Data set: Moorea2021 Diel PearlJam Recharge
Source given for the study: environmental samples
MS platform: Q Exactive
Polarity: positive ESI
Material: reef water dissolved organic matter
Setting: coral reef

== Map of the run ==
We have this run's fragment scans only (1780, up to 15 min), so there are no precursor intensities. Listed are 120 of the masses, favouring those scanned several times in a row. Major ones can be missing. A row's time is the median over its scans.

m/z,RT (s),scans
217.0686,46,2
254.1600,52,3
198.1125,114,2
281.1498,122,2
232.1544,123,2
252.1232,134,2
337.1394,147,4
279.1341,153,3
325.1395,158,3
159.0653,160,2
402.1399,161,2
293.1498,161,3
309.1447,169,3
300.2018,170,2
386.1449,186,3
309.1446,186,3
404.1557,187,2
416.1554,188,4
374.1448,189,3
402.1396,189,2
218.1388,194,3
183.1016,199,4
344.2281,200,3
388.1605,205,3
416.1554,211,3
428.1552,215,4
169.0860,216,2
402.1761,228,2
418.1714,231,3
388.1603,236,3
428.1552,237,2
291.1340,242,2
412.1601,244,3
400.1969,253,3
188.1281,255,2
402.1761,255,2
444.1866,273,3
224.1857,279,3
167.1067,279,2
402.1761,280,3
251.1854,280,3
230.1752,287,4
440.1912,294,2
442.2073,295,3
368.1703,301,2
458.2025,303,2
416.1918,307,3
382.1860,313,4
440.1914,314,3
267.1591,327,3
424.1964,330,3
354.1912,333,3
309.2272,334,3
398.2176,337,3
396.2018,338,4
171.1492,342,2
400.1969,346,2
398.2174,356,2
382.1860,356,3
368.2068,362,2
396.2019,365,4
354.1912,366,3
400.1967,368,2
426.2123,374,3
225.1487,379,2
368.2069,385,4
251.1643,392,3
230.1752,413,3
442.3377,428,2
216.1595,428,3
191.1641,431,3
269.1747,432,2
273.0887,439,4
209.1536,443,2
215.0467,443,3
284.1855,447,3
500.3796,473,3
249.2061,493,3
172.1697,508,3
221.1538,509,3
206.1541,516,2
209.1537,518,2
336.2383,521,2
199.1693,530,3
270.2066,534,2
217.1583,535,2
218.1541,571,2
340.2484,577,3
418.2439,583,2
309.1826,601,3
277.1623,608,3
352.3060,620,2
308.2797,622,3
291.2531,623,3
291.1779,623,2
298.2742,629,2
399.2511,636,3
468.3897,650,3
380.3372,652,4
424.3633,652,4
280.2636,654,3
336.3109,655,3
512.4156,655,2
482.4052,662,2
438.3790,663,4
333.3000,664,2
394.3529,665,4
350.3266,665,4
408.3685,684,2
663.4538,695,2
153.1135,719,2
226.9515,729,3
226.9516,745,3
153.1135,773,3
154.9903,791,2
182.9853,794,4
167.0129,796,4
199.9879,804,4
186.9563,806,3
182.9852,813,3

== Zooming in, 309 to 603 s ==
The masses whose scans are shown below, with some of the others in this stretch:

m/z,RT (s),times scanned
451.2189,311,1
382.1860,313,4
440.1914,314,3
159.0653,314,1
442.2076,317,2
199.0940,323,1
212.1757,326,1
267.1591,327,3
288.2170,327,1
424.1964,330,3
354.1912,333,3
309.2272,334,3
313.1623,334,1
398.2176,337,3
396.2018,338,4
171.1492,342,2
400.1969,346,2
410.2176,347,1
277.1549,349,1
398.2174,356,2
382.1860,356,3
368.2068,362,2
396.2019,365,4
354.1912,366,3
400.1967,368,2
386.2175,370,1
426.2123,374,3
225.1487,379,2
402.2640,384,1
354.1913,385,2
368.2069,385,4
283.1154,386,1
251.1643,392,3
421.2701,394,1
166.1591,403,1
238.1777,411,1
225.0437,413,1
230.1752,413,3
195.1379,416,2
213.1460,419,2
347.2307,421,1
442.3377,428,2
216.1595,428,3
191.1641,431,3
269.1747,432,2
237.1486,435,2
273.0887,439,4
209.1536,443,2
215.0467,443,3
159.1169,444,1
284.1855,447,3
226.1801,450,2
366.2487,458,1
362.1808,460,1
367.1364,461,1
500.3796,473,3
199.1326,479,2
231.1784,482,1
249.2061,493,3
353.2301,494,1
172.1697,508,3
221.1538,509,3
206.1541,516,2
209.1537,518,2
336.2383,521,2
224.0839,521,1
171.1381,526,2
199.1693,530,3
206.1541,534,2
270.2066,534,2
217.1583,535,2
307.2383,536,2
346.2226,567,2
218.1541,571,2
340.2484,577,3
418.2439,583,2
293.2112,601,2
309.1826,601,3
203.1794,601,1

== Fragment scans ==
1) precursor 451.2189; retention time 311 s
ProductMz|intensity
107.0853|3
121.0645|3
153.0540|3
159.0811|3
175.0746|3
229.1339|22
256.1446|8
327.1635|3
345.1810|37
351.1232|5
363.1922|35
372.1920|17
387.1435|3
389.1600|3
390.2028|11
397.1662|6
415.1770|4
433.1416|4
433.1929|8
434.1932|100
Ion formula probably C21H31N4O7+.
Fragment ions: 434.1932 = C21H28N3O7+ (loss of NH3) | 390.2028 = C20H28N3O5+ (loss of CH3NO2) | 372.1920 = C20H26N3O4+ (loss of CH5NO3) | 363.1922 = C19H27N2O5+ (loss of C2H4N2O2) | 345.1810 = C19H25N2O4+ | 256.1446 = C15H18N3O+ | 229.1339 = C14H17N2O+

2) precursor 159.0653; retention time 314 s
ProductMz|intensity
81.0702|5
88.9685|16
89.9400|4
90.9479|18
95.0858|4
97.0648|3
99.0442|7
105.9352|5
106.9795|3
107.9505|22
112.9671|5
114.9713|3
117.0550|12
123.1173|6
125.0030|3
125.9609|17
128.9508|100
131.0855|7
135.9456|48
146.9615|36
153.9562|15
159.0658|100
Reads as inorganic or metal-containing ion.

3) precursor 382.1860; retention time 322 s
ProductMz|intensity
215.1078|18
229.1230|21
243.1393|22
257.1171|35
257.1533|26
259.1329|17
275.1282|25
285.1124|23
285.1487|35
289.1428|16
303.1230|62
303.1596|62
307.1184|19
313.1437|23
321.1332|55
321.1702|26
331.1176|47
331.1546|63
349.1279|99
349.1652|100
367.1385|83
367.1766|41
Ion formula probably C19H28NO7+.
Fragment ions: 321.1702 = C18H25O5+ (loss of CH3NO2) | 321.1332 = C17H21O6+ (loss of C2H7NO) | 307.1184 = C16H19O6+ (loss of C3H9NO) | 303.1596 = C18H23O4+ (loss of CH5NO3) | 303.1230 = C17H19O5+ | 289.1428 = C17H21O4+ (loss of C2H7NO3) | 285.1487 = C18H21O3+ | 285.1124 = C17H17O4+ | 275.1282 = C16H19O4+ | 259.1329 = C16H19O3+ | 257.1533 = C17H21O2+ | 257.1171 = C16H17O3+ | 229.1230 = C15H17O2+ | 215.1078 = C14H15O2+

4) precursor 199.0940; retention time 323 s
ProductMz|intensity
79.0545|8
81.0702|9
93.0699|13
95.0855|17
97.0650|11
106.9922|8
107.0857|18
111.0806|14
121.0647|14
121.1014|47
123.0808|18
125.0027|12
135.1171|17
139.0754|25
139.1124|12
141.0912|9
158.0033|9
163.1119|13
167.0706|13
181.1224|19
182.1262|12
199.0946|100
Ion formula probably C8H16NaO4+.
Fragment ions: 199.0946 = C8H16NaO4+ precursor | 141.0912 = C8H13O2+ | 139.0754 = C8H11O2+ | 123.0808 = C8H11O+ | 121.0647 = C8H9O+ | 111.0806 = C7H11O+ | 107.0857 = C8H11+ | 97.0650 = C6H9O+ | 95.0855 = C7H11+ | 93.0699 = C7H9+ | 81.0702 = C6H9+ | 79.0545 = C6H7+

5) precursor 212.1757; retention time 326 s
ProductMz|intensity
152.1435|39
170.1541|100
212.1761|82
Likely formula C11H21N3O ([M+H]+, ion C11H22N3O+).
Fragment ions: 212.1761 = C11H22N3O+ precursor | 170.1541 = C10H20NO+ (loss of CH2N2) | 152.1435 = C10H18N+ (loss of CH4N2O)

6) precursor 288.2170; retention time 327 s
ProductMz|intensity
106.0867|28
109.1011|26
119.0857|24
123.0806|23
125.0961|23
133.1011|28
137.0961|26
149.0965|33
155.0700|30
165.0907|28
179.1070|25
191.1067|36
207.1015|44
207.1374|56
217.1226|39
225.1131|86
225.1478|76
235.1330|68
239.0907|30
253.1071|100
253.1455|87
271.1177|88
Ion formula probably C15H30NO4+. A better scan would help confirm this.

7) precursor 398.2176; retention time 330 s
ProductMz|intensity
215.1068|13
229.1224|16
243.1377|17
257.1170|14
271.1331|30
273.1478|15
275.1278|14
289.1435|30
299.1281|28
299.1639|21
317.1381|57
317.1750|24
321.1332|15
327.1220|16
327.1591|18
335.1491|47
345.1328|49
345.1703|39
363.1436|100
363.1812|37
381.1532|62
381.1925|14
Likely formula C20H28O7 ([M+NH4]+, ion C20H32NO7+).
Fragment ions: 363.1812 = C20H27O6+ (loss of H2O + NH3) | 345.1703 = C20H25O5+ (loss of 2 H2O + NH3) | 335.1491 = C18H23O6+ | 327.1591 = C20H23O4+ | 321.1332 = C17H21O6+ | 317.1750 = C19H25O4+ | 317.1381 = C18H21O5+ | 299.1639 = C19H23O3+ | 299.1281 = C18H19O4+ | 289.1435 = C17H21O4+ | 271.1331 = C17H19O3+ | 215.1068 = C14H15O2+

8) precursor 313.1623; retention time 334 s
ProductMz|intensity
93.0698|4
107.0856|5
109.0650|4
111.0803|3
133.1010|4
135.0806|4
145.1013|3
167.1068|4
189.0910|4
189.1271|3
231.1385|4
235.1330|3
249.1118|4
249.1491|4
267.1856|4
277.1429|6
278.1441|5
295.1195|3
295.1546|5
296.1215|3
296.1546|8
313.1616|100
Likely formula C14H26O6 ([M+Na]+, ion C14H26NaO6+). This ion alone may not settle the call.
Fragment ions: 313.1616 = C14H26NaO6+ precursor | 235.1330 = C14H19O3+ | 189.1271 = C13H17O+ | 189.0910 = C12H13O2+ | 167.1068 = C10H15O2+ | 145.1013 = C11H13+ | 135.0806 = C9H11O+ | 133.1010 = C10H13+ | 111.0803 = C7H11O+ | 109.0650 = C7H9O+ | 107.0856 = C8H11+ | 93.0698 = C7H9+

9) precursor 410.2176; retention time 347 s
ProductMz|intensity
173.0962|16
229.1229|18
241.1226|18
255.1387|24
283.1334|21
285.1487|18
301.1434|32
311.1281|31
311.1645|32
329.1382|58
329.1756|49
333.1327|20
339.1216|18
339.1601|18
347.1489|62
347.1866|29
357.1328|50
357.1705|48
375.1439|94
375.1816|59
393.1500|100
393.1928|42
Likely formula C21H28O7 ([M+NH4]+, ion C21H32NO7+).
Fragment ions: 375.1816 = C21H27O6+ (loss of H2O + NH3) | 357.1705 = C21H25O5+ (loss of 2 H2O + NH3) | 347.1866 = C20H27O5+ (loss of CH5NO2) | 347.1489 = C19H23O6+ | 339.1601 = C21H23O4+ | 333.1327 = C18H21O6+ | 329.1756 = C20H25O4+ | 329.1382 = C19H21O5+ | 311.1645 = C20H23O3+ | 311.1281 = C19H19O4+ | 301.1434 = C18H21O4+ | 285.1487 = C18H21O3+ | 283.1334 = C18H19O3+ | 229.1229 = C15H17O2+ | 173.0962 = C12H13O+

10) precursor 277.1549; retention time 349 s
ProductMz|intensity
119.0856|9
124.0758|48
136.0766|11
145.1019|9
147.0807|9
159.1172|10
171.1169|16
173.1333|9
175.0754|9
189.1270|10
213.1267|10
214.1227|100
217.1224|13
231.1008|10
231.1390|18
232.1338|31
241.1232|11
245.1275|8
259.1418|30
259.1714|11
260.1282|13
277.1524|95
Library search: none. Ranked ion formulas (unconfirmed): C15H21N2O3+, score 0.93. The first would be C15H20N2O3 as [M+H]+. Under C15H21N2O3+: peaks explained: 260.1282 C15H18NO3+, 232.1338 C14H18NO2+, 217.1224 C14H17O2+, 214.1227 C14H16NO+, 189.1270 C13H17O+, 175.0754 C11H11O2+, 173.1333 C13H17+, 171.1169 C13H15+, 159.1172 C12H15+, 147.0807 C10H11O+, 145.1019 C11H13+, 136.0766 C8H10NO+, 124.0758 C7H10NO+, 119.0856 C9H11+. Neutral losses: NH3 to 260.1282, CH3NO to 232.1338.

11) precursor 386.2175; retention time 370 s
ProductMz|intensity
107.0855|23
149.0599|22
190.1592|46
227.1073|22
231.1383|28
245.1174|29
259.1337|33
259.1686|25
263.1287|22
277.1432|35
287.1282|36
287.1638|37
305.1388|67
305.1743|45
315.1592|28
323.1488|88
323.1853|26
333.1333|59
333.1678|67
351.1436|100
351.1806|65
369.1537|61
Ion formula C19H32NO7+; adduct and structure open.
Fragment ions: 351.1806 = C19H27O6+ (loss of H2O + NH3) | 323.1853 = C18H27O5+ (loss of CH5NO2) | 323.1488 = C17H23O6+ | 315.1592 = C19H23O4+ | 305.1743 = C18H25O4+ | 305.1388 = C17H21O5+ | 287.1638 = C18H23O3+ | 287.1282 = C17H19O4+ | 277.1432 = C16H21O4+ | 259.1686 = C17H23O2+ | 259.1337 = C16H19O3+ | 190.1592 = C13H20N+ | 149.0599 = C9H9O2+ | 107.0855 = C8H11+

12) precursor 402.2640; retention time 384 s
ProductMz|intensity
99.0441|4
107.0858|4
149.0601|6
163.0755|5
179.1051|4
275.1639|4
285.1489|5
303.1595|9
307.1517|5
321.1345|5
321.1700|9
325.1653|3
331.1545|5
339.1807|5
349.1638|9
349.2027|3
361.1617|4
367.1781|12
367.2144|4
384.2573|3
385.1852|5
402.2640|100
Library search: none. Formula: undetermined. Small ions: 107.0858 C8H11+, 99.0441 C5H7O2+.

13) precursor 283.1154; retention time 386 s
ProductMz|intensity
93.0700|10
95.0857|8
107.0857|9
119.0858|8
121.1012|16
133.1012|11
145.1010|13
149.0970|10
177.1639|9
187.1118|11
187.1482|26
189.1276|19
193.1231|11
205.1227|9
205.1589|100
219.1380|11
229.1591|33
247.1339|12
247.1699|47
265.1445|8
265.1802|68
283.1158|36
Ion formula probably C12H20NaO6+. This ion alone may not settle the call. Some main peaks are unassigned, so the spectrum may be mixed.

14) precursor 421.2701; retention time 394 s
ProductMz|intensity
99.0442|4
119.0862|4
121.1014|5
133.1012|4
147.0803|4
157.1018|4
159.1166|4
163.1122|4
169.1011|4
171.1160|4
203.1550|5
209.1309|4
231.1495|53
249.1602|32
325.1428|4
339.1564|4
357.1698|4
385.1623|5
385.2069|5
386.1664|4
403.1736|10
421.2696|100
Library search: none. Ranked ion formulas (unconfirmed): C23H37N2O5+, score 0.53. The first would be C23H36N2O5 as [M+H]+. Under C23H37N2O5+: assigned ions: 249.1602 C14H21N2O2+, 231.1495 C14H19N2O+, 203.1550 C13H19N2+, 169.1011 C13H13+, 163.1122 C11H15O+, 159.1166 C12H15+, 157.1018 C12H13+, 147.0803 C10H11O+, 133.1012 C10H13+, 121.1014 C9H13+, 119.0862 C9H11+, 99.0442 C5H7O2+.

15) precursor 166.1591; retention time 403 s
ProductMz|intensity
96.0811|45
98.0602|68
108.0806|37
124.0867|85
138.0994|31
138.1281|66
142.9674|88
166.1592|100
Ion formula C11H20N+; adduct and structure open. This ion alone may not settle the call.

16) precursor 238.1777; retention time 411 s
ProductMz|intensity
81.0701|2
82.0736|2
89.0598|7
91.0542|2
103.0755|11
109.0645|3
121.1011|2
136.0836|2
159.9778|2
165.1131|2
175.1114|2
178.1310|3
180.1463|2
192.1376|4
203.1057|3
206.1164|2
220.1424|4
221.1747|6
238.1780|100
Likely formula C12H25NO2 ([M+Na]+, ion C12H25NNaO2+). This ion alone may not settle the call.
Fragment ions: 238.1780 = C12H25NNaO2+ precursor | 121.1011 = C9H13+ | 109.0645 = C7H9O+ | 103.0755 = C5H11O2+ | 91.0542 = C7H7+ | 81.0701 = C6H9+

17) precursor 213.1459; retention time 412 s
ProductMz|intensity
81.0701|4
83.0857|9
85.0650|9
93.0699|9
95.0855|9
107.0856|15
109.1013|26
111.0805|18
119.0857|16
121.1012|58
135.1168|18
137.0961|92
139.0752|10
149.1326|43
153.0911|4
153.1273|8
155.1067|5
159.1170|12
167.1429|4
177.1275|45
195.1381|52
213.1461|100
Ion formula C10H22NaO3+; adduct and structure open. This ion alone may not settle the call.

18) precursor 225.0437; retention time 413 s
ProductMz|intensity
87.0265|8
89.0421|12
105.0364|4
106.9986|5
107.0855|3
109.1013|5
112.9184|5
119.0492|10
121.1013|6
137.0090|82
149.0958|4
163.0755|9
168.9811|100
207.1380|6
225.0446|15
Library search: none. Formula: undetermined. Neutral losses: C4H8 to 168.9811.

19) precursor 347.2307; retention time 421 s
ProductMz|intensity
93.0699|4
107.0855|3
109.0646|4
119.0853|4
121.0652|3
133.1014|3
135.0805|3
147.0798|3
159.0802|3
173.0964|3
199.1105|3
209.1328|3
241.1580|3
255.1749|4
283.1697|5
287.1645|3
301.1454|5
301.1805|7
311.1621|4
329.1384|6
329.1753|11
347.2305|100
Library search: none. Formula: undetermined. Small ions: 159.0802 C11H11O+, 135.0805 C9H11O+, 133.1014 C10H13+, 121.0652 C8H9O+, 119.0853 C9H11+, 109.0646 C7H9O+, 107.0855 C8H11+, 93.0699 C7H9+.

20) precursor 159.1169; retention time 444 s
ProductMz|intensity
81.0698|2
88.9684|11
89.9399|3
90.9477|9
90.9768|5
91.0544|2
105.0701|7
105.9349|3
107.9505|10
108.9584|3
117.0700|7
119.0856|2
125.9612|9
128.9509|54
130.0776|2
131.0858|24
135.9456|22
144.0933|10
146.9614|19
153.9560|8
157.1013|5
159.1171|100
Ion formula probably C12H15+.

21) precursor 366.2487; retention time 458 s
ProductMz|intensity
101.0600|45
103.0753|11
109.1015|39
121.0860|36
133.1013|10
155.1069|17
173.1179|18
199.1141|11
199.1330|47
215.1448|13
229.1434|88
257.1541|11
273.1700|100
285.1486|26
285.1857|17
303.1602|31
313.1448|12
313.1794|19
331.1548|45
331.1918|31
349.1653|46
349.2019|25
Ion formula probably C17H36NO7+. This spectrum alone may not be enough to confirm it. Some main peaks are unassigned, so the spectrum may be mixed.

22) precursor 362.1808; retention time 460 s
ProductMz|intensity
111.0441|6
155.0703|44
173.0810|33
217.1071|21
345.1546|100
Tentatively 1,4,11,14-tetraoxacycloicosane-5,10,15,20-tetrone, O=C1CCCCC(=O)OCCOC(=O)CCCCC(=O)OCCO1 (C16H24O8, [M+NH4]+).
Fragment ions: 345.1546 = C16H25O8+ (loss of NH3) | 217.1071 = C10H17O5+ | 173.0810 = C8H13O4+ | 155.0703 = C8H11O3+ | 111.0441 = C6H7O2+
Candidates for C16H24O8 [M+NH4]+, with the chance of each: 0.54 1,4,11,14-tetraoxacycloicosane-5,10,15,20-tetrone, O=C1CCCCC(=O)OCCOC(=O)CCCCC(=O)OCCO1 | 0.03 1,6,11,16-tetraoxacycloicosane-2,5,12,15-tetrone, O=C1CCC(=O)OCCCCOC(=O)CCC(=O)OCCCCO1 | 0.43 something else

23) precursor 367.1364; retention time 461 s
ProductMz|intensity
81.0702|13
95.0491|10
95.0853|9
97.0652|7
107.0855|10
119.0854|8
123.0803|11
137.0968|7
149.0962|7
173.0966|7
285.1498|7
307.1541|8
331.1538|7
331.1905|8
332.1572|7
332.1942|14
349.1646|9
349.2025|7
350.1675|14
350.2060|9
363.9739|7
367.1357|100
Elutes with scan 22, and together they fit one molecule, C16H24O8, as [M+NH4]+ there and [M+Na]+ here. That would make the ion C16H24NaO8+.
Fragment ions: 367.1357 = C16H24NaO8+ precursor | 173.0966 = C12H13O+ | 149.0962 = C10H13O+ | 137.0968 = C9H13O+ | 123.0803 = C8H11O+ | 119.0854 = C9H11+ | 107.0855 = C8H11+ | 97.0652 = C6H9O+ | 95.0853 = C7H11+ | 95.0491 = C6H7O+ | 81.0702 = C6H9+

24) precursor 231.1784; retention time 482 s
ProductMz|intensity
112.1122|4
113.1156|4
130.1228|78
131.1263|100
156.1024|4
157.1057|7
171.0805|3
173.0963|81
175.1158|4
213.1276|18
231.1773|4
Ion formula C12H24NO3+; adduct and structure open. What was isolated is the M+1 isotope of that ion.

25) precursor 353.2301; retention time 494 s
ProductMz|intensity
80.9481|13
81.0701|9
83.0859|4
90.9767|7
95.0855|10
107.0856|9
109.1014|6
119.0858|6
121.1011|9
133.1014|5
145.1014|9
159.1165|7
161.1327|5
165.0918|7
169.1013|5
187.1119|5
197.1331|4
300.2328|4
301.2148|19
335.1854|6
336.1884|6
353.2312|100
Likely formula C18H34O5 ([M+Na]+, ion C18H34NaO5+). This ion alone may not settle the call.
Fragment ions: 353.2312 = C18H34NaO5+ precursor | 197.1331 = C15H17+ | 187.1119 = C13H15O+ | 169.1013 = C13H13+ | 165.0918 = C10H13O2+ | 161.1327 = C12H17+ | 159.1165 = C12H15+ | 145.1014 = C11H13+ | 133.1014 = C10H13+ | 121.1011 = C9H13+ | 119.0858 = C9H11+ | 109.1014 = C8H13+ | 107.0856 = C8H11+ | 95.0855 = C7H11+ | 83.0859 = C6H11+ | 81.0701 = C6H9+

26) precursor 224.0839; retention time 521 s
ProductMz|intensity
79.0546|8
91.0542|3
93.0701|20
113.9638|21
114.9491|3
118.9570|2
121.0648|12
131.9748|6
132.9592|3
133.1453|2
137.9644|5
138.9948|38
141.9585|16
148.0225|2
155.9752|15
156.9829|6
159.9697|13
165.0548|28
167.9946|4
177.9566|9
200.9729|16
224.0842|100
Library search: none. Formula: undetermined. Small ions: 121.0648 C8H9O+, 93.0701 C7H9+, 91.0542 C7H7+, 79.0546 C6H7+.

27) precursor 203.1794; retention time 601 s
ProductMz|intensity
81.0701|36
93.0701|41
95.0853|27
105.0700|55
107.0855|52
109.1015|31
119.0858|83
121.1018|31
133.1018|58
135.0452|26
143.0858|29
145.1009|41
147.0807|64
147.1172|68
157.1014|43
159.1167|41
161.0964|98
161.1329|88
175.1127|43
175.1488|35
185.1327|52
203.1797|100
Ion formula C15H23+; adduct and structure open.
Fragment ions: 203.1797 = C15H23+ precursor | 175.1488 = C13H19+ (loss of C2H4) | 161.1329 = C12H17+ (loss of C3H6) | 159.1167 = C12H15+ (loss of C3H8) | 147.1172 = C11H15+ (loss of C4H8) | 145.1009 = C11H13+ (loss of C4H10) | 133.1018 = C10H13+ (loss of C5H10) | 121.1018 = C9H13+ (loss of C6H10) | 119.0858 = C9H11+ (loss of C6H12) | 109.1015 = C8H13+ (loss of C7H10) | 107.0855 = C8H11+ (loss of C7H12) | 105.0700 = C8H9+ (loss of C7H14) | 95.0853 = C7H11+ | 93.0701 = C7H9+ | 81.0701 = C6H9+

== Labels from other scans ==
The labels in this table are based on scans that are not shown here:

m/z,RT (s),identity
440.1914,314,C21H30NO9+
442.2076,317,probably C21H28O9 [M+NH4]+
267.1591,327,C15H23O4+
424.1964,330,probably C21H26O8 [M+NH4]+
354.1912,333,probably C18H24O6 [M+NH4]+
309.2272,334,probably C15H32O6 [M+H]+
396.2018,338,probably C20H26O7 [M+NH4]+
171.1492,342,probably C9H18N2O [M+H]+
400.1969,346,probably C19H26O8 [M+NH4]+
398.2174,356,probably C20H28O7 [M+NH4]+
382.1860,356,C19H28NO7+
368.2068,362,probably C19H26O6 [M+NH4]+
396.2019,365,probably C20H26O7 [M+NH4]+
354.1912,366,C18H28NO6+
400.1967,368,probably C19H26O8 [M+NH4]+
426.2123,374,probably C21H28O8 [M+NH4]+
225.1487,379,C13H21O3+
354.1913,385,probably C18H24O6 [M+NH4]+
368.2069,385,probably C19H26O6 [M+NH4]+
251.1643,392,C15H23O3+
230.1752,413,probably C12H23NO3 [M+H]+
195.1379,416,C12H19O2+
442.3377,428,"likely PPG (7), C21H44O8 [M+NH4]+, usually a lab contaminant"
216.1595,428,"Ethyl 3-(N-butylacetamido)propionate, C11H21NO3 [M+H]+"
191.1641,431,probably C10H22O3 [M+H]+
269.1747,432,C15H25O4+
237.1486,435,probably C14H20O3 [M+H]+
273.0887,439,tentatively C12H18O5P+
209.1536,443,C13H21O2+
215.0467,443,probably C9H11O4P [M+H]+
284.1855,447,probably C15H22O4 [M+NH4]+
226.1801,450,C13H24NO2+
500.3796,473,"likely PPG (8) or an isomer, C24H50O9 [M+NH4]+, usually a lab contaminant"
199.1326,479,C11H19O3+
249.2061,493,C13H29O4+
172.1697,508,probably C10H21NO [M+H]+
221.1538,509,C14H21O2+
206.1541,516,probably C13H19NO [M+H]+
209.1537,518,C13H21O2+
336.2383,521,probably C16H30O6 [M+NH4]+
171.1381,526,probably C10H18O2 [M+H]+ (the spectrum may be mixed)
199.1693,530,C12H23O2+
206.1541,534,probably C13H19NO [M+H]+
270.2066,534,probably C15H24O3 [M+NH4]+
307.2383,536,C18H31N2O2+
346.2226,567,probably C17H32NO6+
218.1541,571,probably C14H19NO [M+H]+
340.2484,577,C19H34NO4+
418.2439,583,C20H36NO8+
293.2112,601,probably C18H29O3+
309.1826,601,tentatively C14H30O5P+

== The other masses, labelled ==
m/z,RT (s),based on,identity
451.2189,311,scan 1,tentatively C21H31N4O7+
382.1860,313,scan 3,tentatively C19H28NO7+
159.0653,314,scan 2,probably an inorganic or metal-containing ion
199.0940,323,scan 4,tentatively C8H16NaO4+
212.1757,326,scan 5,probably C11H21N3O [M+H]+
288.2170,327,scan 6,tentatively C15H30NO4+
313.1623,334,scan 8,probably C14H26O6 [M+Na]+
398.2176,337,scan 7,probably C20H28O7 [M+NH4]+
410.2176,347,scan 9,probably C21H28O7 [M+NH4]+
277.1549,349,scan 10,unlabelled
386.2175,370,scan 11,C19H32NO7+
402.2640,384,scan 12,unlabelled
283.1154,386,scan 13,tentatively C12H20NaO6+ (the spectrum may be mixed)
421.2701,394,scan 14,unlabelled
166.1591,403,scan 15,probably C11H20N+
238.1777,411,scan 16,probably C12H25NO2 [M+Na]+
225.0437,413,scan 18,unlabelled
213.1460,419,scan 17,probably C10H22NaO3+
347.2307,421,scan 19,unlabelled
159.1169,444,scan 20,tentatively C12H15+
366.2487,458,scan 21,tentatively C17H36NO7+ (the spectrum may be mixed)
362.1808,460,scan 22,"tentatively 1,4,11,14-tetraoxacycloicosane-5,10,15,20-tetrone, C16H24O8 [M+NH4]+, usually a lab contaminant"
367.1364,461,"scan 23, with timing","probably [M+Na]+ of the molecule that gives 362.1808 (C16H24O8), usually a lab contaminant"
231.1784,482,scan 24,perhaps an isotope peak of C12H24NO3+
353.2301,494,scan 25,probably C18H34O5 [M+Na]+
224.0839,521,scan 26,unlabelled
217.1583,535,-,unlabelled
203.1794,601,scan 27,C15H23+

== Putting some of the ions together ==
- At 460 s, 2 masses probably come from one molecule, tentatively 1,4,11,14-tetraoxacycloicosane-5,10,15,20-tetrone (C16H24O8), usually a lab contaminant: 362.1808 [M+NH4]+ and 367.1364 [M+Na]+.